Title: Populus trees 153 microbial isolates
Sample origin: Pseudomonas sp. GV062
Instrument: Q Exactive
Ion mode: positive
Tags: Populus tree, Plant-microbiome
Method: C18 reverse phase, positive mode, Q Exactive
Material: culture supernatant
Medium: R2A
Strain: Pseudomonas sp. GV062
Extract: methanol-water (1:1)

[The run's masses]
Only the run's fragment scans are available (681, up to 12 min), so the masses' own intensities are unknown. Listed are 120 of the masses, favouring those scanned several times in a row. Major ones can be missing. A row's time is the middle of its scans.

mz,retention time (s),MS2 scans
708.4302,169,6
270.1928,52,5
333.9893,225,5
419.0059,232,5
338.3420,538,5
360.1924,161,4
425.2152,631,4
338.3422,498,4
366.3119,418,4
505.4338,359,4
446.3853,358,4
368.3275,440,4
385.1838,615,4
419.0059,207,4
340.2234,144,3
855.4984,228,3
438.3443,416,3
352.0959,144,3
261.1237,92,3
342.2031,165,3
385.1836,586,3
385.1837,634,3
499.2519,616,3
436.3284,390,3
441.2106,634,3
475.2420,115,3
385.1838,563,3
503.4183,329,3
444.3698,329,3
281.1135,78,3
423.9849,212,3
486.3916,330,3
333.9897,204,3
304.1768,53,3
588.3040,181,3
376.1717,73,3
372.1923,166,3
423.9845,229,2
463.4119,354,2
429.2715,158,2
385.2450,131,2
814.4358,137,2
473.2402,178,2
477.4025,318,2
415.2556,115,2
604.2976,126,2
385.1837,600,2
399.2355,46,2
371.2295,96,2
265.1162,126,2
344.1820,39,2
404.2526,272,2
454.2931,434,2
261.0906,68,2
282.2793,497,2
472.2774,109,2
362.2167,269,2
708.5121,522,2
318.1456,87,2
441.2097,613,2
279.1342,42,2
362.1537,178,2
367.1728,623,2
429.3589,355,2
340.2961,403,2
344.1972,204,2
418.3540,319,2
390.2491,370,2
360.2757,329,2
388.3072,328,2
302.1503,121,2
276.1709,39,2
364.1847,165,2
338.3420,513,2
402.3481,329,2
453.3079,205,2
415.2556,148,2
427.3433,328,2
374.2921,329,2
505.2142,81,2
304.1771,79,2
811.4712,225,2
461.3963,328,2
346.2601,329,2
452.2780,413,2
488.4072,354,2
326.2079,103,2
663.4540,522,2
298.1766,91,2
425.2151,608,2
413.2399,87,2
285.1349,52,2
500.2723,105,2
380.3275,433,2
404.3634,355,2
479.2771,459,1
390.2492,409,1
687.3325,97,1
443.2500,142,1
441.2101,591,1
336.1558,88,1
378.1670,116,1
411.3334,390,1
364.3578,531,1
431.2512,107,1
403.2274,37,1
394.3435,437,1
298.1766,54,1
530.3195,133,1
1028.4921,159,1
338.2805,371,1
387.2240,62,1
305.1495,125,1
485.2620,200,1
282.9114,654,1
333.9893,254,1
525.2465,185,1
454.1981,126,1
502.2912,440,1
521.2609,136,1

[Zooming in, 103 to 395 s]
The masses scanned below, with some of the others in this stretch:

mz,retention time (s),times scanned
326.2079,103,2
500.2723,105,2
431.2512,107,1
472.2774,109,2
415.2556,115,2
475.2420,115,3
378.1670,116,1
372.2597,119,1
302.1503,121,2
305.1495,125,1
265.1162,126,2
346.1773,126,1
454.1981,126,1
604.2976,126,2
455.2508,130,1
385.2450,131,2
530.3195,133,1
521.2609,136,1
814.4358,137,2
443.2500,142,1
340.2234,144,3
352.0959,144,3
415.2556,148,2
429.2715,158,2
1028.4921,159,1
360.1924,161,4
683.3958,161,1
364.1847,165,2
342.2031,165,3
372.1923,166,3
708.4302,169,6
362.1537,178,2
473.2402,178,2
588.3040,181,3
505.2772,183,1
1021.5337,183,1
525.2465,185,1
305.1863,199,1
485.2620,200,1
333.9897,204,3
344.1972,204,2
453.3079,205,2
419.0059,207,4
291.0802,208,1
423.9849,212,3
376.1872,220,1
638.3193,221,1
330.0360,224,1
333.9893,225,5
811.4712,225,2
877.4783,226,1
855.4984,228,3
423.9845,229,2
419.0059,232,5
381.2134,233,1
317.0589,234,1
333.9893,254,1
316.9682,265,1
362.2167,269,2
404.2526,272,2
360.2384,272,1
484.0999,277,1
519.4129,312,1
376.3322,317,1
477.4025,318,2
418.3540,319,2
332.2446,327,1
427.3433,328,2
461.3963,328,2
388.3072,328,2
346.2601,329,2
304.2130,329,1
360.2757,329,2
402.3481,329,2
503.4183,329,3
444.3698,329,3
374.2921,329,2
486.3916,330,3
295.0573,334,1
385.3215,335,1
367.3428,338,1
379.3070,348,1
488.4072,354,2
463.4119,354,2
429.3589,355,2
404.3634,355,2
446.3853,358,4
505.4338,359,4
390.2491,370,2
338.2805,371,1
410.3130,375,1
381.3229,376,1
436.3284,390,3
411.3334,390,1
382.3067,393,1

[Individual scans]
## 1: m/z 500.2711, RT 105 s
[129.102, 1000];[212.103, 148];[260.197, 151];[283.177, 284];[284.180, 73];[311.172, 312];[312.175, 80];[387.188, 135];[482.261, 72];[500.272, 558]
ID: Best ion formula, uncertain: C22H38N5O8+.
Fragment ions:
- 129.102: C6H13N2O+
- 212.103: C9H14N3O3+
- 260.197: C12H26N3O3+
- 283.177: C13H23N4O3+
- 311.172: C14H23N4O4+ (loss of C8H15NO4)
- 387.188: C16H27N4O7+ (loss of C6H11NO)
- 482.261: C22H36N5O7+ (loss of H2O)
- 500.272: C22H38N5O8+ (precursor)

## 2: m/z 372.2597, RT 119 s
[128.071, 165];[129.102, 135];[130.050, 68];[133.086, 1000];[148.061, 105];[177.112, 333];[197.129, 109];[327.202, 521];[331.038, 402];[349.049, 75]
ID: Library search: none. Formula: undetermined. Mass differences fit C2H7N to 327.202. By mass alone: 148.061 C5H10NO4+, 133.086 C6H13O3+, 130.050 C5H8NO3+, 129.102 C6H13N2O+, 128.071 C6H10NO2+. Commonly read as 133.086 (polyethylene glycol unit), though other structures fit.

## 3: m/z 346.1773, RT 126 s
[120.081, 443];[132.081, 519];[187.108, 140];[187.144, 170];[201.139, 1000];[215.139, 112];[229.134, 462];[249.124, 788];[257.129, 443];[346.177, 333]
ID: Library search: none. Candidate ion formulas, none certain: C18H24N3O4+ 0.52. Top candidate: [M+H]+ of C18H23N3O4. Under C18H24N3O4+: peaks explained: 257.129 C15H17N2O2+, 249.124 C13H17N2O3+, 229.134 C14H17N2O+, 215.139 C10H19N2O3+, 201.139 C13H17N2+, 187.144 C9H19N2O2+, 187.108 C8H15N2O3+, 132.081 C9H10N+, 120.081 C8H10N+.

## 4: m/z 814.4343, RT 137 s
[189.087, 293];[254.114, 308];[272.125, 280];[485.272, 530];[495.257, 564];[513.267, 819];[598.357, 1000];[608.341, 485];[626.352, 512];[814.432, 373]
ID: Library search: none. Formula: undetermined.

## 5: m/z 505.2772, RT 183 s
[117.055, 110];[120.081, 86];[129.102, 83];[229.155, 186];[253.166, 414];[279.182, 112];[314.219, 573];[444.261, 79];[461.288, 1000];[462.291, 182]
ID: Best ion formula, uncertain: C24H37N6O6+.
Fragment ions:
- 117.055: C5H9O3+
- 120.081: C8H10N+
- 129.102: C6H13N2O+
- 229.155: C11H21N2O3+
- 253.166: C12H21N4O2+
- 279.182: C14H23N4O2+
- 314.219: C14H28N5O3+ (loss of C10H9NO3)
- 444.261: C23H34N5O4+ (loss of CH3NO2)
- 461.288: C23H37N6O4+ (loss of CO2)

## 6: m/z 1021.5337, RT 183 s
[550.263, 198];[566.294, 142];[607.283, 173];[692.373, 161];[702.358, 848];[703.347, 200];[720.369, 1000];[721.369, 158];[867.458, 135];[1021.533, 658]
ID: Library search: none. Formula: undetermined.

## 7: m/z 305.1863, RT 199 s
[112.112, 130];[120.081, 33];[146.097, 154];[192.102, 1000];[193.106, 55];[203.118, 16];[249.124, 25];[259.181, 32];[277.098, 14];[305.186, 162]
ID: C17H25N2O3+; most likely C17H24N2O3 as [M+H]+. No structure assigned. Class: Carboxylic acids and derivatives.
Fragment ions:
- 112.112: C7H14N+ (loss of C10H11NO3)
- 146.097: C10H12N+ (loss of C7H13NO3)
- 192.102: C11H14NO2+ (loss of C6H11NO)
- 305.186: C17H25N2O3+ (precursor)

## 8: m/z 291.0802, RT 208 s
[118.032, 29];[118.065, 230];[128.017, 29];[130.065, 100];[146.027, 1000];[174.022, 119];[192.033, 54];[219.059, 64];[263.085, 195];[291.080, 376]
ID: Best ion formula, uncertain: C14H15N2O3S+.
Fragment ions:
- 118.065: C8H8N+ (loss of C6H7NO3S)
- 130.065: C9H8N+ (loss of C5H7NO3S)
- 146.027: C5H8NO2S+ (loss of C9H7NO)
- 174.022: C6H8NO3S+ (loss of C8H7N)
- 219.059: C11H11N2OS+ (loss of C3H4O2)
- 263.085: C13H15N2O2S+ (loss of CO)
- 291.080: C14H15N2O3S+ (precursor)

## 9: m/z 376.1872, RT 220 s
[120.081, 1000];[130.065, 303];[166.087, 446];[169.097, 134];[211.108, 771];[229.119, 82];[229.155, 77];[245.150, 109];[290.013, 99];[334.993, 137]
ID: Ion formula C19H26N3O5+; adduct and structure open.
Fragment ions:
- 120.081: C8H10N+
- 130.065: C9H8N+
- 166.087: C9H12NO2+
- 169.097: C8H13N2O2+
- 211.108: C10H15N2O3+ (loss of C9H11NO2)
- 229.119: C10H17N2O4+ (loss of C9H9NO)
- 229.155: C11H21N2O3+ (loss of C8H5NO2)
- 245.150: C11H21N2O4+ (loss of C8H5NO)

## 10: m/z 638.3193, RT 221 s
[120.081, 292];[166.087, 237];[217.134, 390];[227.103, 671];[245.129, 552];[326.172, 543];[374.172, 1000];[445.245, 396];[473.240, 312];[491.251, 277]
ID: C33H44N5O8+; most likely C33H43N5O8 as [M+H]+. No structure assigned.
Fragment ions:
- 120.081: C8H10N+
- 166.087: C9H12NO2+
- 217.134: C13H17N2O+
- 227.103: C10H15N2O4+
- 245.129: C14H17N2O2+
- 326.172: C15H24N3O5+
- 374.172: C19H24N3O5+
- 445.245: C23H33N4O5+ (loss of C10H11NO3)
- 473.240: C24H33N4O6+ (loss of C9H11NO2)
- 491.251: C24H35N4O7+ (loss of C9H9NO)
Possible structures for C33H43N5O8 [M+H]+ (probability):
- CC(C)C(NC(=O)C(CCC(=O)O)NC(=O)C1CCCN1C(=O)C(N)Cc1ccccc1)C(=O)NC(Cc1ccccc1)C(=O)O (in silico), p=22%
- not listed, p=78%

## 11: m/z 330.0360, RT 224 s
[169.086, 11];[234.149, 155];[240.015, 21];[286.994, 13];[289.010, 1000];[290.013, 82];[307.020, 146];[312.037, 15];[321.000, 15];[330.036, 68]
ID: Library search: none. Candidate ion formulas, none certain: C15H12N3O2S2+ 0.09.

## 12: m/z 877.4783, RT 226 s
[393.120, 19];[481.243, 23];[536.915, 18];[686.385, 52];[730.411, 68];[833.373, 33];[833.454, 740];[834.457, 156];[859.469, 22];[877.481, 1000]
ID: C43H66N8NaO10+; most likely C43H66N8O10 as [M+Na]+. No structure assigned.

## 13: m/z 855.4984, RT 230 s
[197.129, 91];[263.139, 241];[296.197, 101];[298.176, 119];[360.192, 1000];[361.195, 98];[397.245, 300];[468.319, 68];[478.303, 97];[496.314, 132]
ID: Elutes with scan 12, and the two masses fit one molecule, C43H66N8O10, as [M+Na]+ there and [M+H]+ here. [M+H]+ of C43H66N8O10; a weak lead is CC(C)C(NC(=O)C(NC(=O)C1CCCN1C(=O)C(N)C(C)O)C(C)C)C(=O)NC(C(=O)N1CCCC1C(=O)N1CCCC1C(=O)NC(Cc1ccccc1)C(=O)O)C(C)C or something close to it. Class: Polypeptides.
Fragment ions:
- 197.129: C10H17N2O2+
- 263.139: C14H19N2O3+
- 296.197: C15H26N3O3+
- 298.176: C14H24N3O4+

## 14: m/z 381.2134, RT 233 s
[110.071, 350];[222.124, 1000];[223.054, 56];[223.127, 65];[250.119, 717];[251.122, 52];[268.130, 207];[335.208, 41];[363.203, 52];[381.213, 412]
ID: C18H29N4O5+; most likely C18H28N4O5 as [M+H]+. No structure assigned. Class: Carboxylic acids and derivatives.
Fragment ions:
- 110.071: C5H8N3+
- 222.124: C11H16N3O2+ (loss of C7H13NO3)
- 250.119: C12H16N3O3+ (loss of C6H13NO2)
- 268.130: C12H18N3O4+ (loss of C6H11NO)
- 335.208: C17H27N4O3+ (loss of CH2O2)
- 363.203: C18H27N4O4+ (loss of H2O)
- 381.213: C18H29N4O5+ (precursor)

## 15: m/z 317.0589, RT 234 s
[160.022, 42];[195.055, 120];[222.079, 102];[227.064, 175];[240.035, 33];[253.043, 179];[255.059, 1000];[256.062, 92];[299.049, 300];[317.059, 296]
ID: C15H13N2O4S+; most likely C15H12N2O4S as [M+H]+. No structure assigned.
Fragment ions:
- 160.022: C9H6NS+ (loss of C6H7NO4)
- 195.055: C12H7N2O+ (loss of C3H6O3S)
- 222.079: C14H10N2O+•
- 227.064: C13H11N2S+ (loss of C2H2O4)
- 253.043: C14H9N2OS+ (loss of CH2O2 + H2O)
- 255.059: C14H11N2OS+ (loss of CH2O3)
- 299.049: C15H11N2O3S+ (loss of H2O)
- 317.059: C15H13N2O4S+ (precursor)

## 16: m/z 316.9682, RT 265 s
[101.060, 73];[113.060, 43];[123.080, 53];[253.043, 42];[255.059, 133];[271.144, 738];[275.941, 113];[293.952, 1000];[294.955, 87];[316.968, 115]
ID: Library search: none. Formula: undetermined. By mass alone: 101.060 C5H9O2+.

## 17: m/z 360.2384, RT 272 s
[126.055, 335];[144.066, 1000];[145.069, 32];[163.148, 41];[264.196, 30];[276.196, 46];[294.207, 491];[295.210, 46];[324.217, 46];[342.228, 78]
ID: Ion formula C18H34NO6+; adduct and structure open.
Fragment ions:
- 126.055: C6H8NO2+
- 144.066: C6H10NO3+
- 163.148: C12H19+ (loss of C6H15NO6)
- 276.196: C17H26NO2+
- 294.207: C17H28NO3+
- 324.217: C18H30NO4+ (loss of 2 H2O)
- 342.228: C18H32NO5+ (loss of H2O)

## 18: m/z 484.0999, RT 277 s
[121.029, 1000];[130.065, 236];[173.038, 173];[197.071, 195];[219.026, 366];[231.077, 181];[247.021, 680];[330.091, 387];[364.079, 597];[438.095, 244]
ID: C23H22N3O5S2+; most likely C23H21N3O5S2 as [M+H]+. No structure assigned.
Fragment ions:
- 121.029: C7H5O2+
- 130.065: C9H8N+
- 197.071: C12H9N2O+
- 231.077: C12H11N2O3+
- 330.091: C16H16N3O3S+ (loss of C7H6O2S)
- 364.079: C16H18N3O3S2+ (loss of C7H4O2)
- 438.095: C22H20N3O3S2+ (loss of CH2O2)

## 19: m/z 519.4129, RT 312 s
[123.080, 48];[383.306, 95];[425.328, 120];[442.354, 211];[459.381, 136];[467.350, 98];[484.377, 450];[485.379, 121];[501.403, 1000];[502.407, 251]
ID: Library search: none. Formula: undetermined. Mass differences fit H2O to 501.403, H2O + NH3 to 484.377.

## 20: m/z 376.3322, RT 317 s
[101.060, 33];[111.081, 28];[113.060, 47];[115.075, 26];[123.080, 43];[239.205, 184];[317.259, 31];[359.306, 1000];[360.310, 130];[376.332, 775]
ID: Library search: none. Candidate ion formulas, none certain: C23H42N3O+ 0.88. Top candidate: [M+H]+ of C23H41N3O. Under C23H42N3O+: peaks explained: 359.306 C23H39N2O+, 123.080 C8H11O+. Mass differences fit NH3 to 359.306.

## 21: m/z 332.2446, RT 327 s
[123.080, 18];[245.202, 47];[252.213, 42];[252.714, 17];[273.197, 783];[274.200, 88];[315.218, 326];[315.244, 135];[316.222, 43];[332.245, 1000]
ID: Best ion formula, uncertain: C18H30N5O+.
Fragment ions:
- 245.202: C16H25N2+ (loss of C2H5N3O)
- 273.197: C17H25N2O+ (loss of CH5N3)
- 315.218: C18H27N4O+ (loss of NH3)
- 332.245: C18H30N5O+ (precursor)

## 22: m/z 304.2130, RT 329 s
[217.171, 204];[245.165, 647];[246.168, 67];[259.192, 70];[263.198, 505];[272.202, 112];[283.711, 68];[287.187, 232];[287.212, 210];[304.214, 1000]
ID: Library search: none. Formula: undetermined. Mass differences fit NH3 to 287.187, CH3NO to 259.192.

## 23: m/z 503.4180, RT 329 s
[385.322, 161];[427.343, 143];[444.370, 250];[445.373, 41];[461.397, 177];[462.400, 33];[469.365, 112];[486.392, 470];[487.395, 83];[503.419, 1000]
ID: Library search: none. Candidate ion formulas, none certain: C26H55N4O5+ 0.85. Top candidate: [M+H]+ of C26H54N4O5. Under C26H55N4O5+: fragments: 486.392 C26H52N3O5+, 461.397 C25H53N2O5+, 444.370 C25H50NO5+, 385.322 C25H41N2O+. Mass differences fit NH3 to 486.392.

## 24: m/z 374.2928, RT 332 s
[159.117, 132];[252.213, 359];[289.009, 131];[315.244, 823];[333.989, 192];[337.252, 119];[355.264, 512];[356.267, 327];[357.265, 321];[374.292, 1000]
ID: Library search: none. Formula: undetermined. Mass differences fit NH3 to 357.265. By mass alone: 159.117 C12H15+.

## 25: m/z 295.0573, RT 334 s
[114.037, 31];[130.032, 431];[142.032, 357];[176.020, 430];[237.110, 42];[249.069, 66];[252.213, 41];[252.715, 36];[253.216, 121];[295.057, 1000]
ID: C13H15N2O2S2+; most likely C13H14N2O2S2 as [M+H]+. No structure assigned.
Fragment ions:
- 114.037: C5H8NS+ (loss of C8H7NO2S)
- 130.032: C5H8NOS+ (loss of C8H7NOS)
- 142.032: C6H8NOS+ (loss of C7H7NOS)
- 176.020: C6H10NOS2+ (loss of C7H5NO)
- 249.069: C12H13N2O2S+ (loss of CH2S)
- 295.057: C13H15N2O2S2+ (precursor)
Possible structures for C13H14N2O2S2 [M+H]+ (probability):
- CN1C(=O)CSC1C1CSC(c2ccccc2O)=N1 (in silico), p=19%
- not listed, p=81%

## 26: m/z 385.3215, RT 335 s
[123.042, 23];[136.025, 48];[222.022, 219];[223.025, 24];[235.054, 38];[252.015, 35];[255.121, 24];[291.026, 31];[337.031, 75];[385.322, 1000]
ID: Best ion formula, uncertain: C25H41N2O+. This ion alone may not settle the call.

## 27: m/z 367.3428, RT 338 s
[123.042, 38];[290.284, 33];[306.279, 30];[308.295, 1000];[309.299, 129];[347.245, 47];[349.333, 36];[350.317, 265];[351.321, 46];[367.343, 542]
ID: C21H43N4O+; most likely C21H42N4O as [M+H]+. No structure assigned.
Fragment ions:
- 308.295: C20H38NO+ (loss of CH5N3)
- 350.317: C21H40N3O+ (loss of NH3)
- 367.343: C21H43N4O+ (precursor)
Possible structures for C21H42N4O [M+H]+ (probability):
- N-[2-(diaminomethylideneamino)ethyl]octadec-9-enamide, CCCCCCCCC=CCCCCCCCC(=O)NCCN=C(N)N, p=17%
- CCCCCCC=CCCCCCCCCNC(=O)CCCN=C(N)N (in silico), p=3%
- not listed, p=80%

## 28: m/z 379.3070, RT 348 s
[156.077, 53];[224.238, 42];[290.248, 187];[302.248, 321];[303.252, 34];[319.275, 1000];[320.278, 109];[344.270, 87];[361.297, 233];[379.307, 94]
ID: Ion formula C21H39N4O2+; adduct and structure open.
Fragment ions:
- 156.077: C6H10N3O2+
- 224.238: C15H30N+ (loss of C6H9N3O2)
- 290.248: C19H32NO+ (loss of C2H7N3O)
- 302.248: C20H32NO+ (loss of CH7N3O)
- 319.275: C20H35N2O+ (loss of CH4N2O)
- 344.270: C21H34N3O+ (loss of H2O + NH3)
- 361.297: C21H37N4O+ (loss of H2O)
- 379.307: C21H39N4O2+ (precursor)

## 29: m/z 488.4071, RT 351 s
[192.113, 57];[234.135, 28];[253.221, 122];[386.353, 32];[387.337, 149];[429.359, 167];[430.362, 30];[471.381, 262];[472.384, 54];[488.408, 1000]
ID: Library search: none. Candidate ion formulas, none certain: C26H54N3O5+ 0.47. Mass differences fit NH3 to 471.381.

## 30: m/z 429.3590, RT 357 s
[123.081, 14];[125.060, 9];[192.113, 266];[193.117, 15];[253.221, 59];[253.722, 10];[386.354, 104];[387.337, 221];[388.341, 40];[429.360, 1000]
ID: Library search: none. Candidate ion formulas, none certain: C26H45N4O+ 0.17. Mass differences fit HNCO to 386.354. By mass alone: 123.081 C8H11O+.

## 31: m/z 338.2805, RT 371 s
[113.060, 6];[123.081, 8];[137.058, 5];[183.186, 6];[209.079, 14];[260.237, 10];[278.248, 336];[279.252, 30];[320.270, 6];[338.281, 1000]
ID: C19H36N3O2+; most likely C19H35N3O2 as [M+H]+. No structure assigned.
Fragment ions:
- 278.248: C18H32NO+ (loss of CH4N2O)
- 338.281: C19H36N3O2+ (precursor)
Possible structures for C19H35N3O2 [M+H]+ (probability):
- CCCCCCCCCCCCC(=CC(=O)O)C1CCNC(N)=N1, p=12%
- 18-(diaminomethylideneamino)octadeca-9,12-dienoic acid, NC(N)=NCCCCCC=CCC=CCCCCCCCC(=O)O, p=4%
- not listed, p=84%

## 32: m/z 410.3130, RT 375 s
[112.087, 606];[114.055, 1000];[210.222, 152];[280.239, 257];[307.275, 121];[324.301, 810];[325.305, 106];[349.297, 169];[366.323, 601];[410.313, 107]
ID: Level 4: C21H39N5O3 | [M+H]+.
Fragment ions:
- 112.087: C5H10N3+
- 114.055: C5H8NO2+
- 210.222: C14H28N+
- 280.239: C16H30N3O+ (loss of C5H10N2O2)
- 307.275: C19H35N2O+ (loss of C2H5N3O2)
- 324.301: C19H38N3O+ (loss of C2H2N2O2)
- 349.297: C20H37N4O+ (loss of CH3NO2)
- 366.323: C20H40N5O+ (loss of CO2)
- 410.313: C21H40N5O3+ (precursor)

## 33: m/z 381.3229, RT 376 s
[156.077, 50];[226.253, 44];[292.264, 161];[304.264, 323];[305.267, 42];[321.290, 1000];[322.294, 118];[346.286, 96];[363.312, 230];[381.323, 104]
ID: Best ion formula, uncertain: C21H41N4O2+.
Fragment ions:
- 156.077: C6H10N3O2+
- 226.253: C15H32N+ (loss of C6H9N3O2)
- 292.264: C19H34NO+ (loss of C2H7N3O)
- 304.264: C20H34NO+ (loss of CH7N3O)
- 321.290: C20H37N2O+ (loss of CH4N2O)
- 346.286: C21H36N3O+ (loss of H2O + NH3)
- 363.312: C21H39N4O+ (loss of H2O)
- 381.323: C21H41N4O2+ (precursor)

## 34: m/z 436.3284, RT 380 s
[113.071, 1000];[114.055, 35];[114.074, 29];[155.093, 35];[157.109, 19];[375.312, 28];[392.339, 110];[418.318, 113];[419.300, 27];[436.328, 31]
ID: Best ion formula, uncertain: C23H42N5O3+.
Fragment ions:
- 113.071: C5H9N2O+
- 392.339: C22H42N5O+ (loss of CO2)
- 418.318: C23H40N5O2+ (loss of H2O)
- 436.328: C23H42N5O3+ (precursor)
Possible structures for C23H41N5O3 [M+H]+ (probability):
- NC(N)=NCC(=CC(=O)O)C(CCCCCCCCCCCCCO)NC1=NC=CC1, p=43%
- not listed, p=57%

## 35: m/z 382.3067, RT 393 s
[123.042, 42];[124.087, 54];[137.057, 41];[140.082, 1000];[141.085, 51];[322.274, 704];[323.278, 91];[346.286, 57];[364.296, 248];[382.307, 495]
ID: Ion formula C21H40N3O3+; adduct and structure open.
Fragment ions:
- 124.087: C6H10N3+
- 140.082: C6H10N3O+
- 322.274: C20H36NO2+ (loss of CH4N2O)
- 346.286: C21H36N3O+ (loss of 2 H2O)
- 364.296: C21H38N3O2+ (loss of H2O)
- 382.307: C21H40N3O3+ (precursor)

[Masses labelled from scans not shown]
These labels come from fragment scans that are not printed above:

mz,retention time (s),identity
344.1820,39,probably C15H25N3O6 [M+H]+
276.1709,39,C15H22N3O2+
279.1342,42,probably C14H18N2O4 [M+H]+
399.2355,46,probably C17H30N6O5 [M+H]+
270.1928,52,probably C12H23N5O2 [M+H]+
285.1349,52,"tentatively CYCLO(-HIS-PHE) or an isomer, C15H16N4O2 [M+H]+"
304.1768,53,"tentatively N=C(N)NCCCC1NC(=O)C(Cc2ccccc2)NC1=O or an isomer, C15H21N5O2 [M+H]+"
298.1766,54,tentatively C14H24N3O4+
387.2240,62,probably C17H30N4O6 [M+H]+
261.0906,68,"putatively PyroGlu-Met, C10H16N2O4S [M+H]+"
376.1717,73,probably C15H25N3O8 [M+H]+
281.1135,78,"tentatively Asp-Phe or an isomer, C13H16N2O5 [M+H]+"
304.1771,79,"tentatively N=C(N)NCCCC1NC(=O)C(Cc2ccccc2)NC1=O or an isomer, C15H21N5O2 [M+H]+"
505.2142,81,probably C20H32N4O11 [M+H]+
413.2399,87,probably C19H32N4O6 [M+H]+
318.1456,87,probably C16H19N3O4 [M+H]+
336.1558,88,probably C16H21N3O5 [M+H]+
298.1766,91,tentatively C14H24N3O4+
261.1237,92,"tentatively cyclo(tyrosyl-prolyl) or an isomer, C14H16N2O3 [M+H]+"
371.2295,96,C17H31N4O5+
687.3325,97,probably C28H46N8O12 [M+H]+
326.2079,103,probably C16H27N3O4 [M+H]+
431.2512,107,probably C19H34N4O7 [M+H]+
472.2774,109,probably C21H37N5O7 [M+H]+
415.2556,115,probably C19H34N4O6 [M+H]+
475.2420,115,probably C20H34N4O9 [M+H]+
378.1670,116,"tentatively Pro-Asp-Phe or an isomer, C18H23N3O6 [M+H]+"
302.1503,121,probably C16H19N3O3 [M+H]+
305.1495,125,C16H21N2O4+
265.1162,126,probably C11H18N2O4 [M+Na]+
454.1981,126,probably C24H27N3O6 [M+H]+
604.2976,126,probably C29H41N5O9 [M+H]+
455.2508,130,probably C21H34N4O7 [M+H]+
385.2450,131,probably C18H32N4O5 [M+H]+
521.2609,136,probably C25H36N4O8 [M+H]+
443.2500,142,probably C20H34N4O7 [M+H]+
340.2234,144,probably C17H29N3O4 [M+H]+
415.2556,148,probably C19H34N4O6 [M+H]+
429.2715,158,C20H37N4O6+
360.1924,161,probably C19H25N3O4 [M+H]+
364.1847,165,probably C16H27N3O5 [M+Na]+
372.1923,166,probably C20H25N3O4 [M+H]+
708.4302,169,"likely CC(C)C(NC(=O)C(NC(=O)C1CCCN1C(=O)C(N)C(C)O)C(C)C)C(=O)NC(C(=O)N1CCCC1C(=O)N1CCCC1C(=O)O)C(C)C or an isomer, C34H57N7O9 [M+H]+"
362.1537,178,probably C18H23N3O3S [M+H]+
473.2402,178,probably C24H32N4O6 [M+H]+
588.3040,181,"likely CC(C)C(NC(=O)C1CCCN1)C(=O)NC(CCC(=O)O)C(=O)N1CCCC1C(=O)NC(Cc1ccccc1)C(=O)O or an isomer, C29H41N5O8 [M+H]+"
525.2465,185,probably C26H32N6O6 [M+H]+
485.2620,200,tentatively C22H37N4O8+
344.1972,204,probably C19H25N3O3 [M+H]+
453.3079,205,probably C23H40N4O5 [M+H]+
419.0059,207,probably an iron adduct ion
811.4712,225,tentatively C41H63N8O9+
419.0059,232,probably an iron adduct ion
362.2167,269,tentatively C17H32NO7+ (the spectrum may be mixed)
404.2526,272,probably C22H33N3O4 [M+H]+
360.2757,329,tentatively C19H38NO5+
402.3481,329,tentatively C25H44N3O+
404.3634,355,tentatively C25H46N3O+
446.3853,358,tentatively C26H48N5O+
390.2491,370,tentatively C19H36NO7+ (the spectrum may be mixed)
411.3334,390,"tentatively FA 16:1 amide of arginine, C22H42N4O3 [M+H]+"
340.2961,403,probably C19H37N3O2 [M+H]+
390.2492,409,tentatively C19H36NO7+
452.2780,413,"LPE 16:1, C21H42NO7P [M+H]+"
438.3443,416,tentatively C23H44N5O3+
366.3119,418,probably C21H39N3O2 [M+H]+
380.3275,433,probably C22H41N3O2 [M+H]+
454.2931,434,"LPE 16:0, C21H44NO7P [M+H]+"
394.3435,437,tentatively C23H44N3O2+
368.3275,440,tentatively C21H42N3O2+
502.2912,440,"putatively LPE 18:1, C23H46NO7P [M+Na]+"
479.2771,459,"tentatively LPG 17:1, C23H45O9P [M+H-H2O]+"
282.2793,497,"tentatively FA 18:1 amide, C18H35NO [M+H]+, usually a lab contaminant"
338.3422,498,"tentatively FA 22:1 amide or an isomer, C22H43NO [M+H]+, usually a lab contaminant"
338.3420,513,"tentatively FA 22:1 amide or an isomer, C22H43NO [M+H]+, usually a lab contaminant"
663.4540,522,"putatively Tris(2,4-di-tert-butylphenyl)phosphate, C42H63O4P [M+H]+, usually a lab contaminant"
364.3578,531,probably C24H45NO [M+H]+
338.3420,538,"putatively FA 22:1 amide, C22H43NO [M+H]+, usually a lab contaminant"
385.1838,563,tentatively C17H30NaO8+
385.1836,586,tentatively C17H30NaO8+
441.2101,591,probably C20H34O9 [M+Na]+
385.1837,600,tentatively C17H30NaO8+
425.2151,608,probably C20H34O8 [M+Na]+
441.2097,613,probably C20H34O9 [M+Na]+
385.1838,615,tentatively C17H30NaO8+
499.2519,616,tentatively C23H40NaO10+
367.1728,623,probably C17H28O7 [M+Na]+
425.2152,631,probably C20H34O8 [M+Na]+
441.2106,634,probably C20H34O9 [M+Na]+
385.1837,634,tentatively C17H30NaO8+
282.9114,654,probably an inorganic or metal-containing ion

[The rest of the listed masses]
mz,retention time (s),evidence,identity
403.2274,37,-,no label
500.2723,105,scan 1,tentatively C22H38N5O8+
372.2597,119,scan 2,no label
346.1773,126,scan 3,no label
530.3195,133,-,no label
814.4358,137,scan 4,no label
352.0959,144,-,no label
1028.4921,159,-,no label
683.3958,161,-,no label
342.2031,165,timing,probably [M+H]+ of the molecule that gives 364.1847 (C16H27N3O5)
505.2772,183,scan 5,tentatively C24H37N6O6+
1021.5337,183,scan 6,no label
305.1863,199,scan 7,probably C17H24N2O3 [M+H]+
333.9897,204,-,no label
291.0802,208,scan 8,tentatively C14H15N2O3S+
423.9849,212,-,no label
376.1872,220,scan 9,C19H26N3O5+
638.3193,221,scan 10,probably C33H43N5O8 [M+H]+
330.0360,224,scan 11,no label
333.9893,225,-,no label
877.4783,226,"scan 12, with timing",probably [M+Na]+ of the molecule that gives 855.4984 (C43H66N8O10)
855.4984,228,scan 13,"tentatively CC(C)C(NC(=O)C(NC(=O)C1CCCN1C(=O)C(N)C(C)O)C(C)C)C(=O)NC(C(=O)N1CCCC1C(=O)N1CCCC1C(=O)NC(Cc1ccccc1)C(=O)O)C(C)C or an isomer, C43H66N8O10 [M+H]+"
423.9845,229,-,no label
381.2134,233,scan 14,probably C18H28N4O5 [M+H]+
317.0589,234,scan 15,probably C15H12N2O4S [M+H]+
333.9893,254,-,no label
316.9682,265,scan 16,no label
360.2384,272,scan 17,C18H34NO6+
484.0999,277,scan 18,probably C23H21N3O5S2 [M+H]+
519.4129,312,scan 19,no label
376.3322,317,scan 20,no label
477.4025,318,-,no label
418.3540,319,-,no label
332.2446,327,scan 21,tentatively C18H30N5O+
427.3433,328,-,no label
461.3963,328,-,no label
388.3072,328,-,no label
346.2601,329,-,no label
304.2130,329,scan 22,no label
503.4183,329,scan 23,no label
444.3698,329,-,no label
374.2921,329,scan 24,no label
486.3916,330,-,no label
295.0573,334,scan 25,probably C13H14N2O2S2 [M+H]+
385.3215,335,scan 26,tentatively C25H41N2O+
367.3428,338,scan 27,probably C21H42N4O [M+H]+
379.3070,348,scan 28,C21H39N4O2+
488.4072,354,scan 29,no label
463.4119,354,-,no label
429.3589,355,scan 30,no label
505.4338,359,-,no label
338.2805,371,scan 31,probably C19H35N3O2 [M+H]+
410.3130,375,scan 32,probably C21H39N5O3 [M+H]+
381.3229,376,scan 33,tentatively C21H41N4O2+
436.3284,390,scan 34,tentatively C23H42N5O3+
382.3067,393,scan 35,C21H40N3O3+
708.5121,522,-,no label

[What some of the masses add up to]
- At 165 s, 2 masses probably come from one molecule, C16H27N3O5: 364.1847 [M+Na]+ and 342.2031 [M+H]+.
- At 228 s, 2 masses probably come from one molecule, tentatively CC(C)C(NC(=O)C(NC(=O)C1CCCN1C(=O)C(N)C(C)O)C(C)C)C(=O)NC(C(=O)N1CCCC1C(=O)N1CCCC1C(=O)NC(Cc1ccccc1)C(=O)O)C(C)C or an isomer (C43H66N8O10): 855.4984 [M+H]+ and 877.4783 [M+Na]+.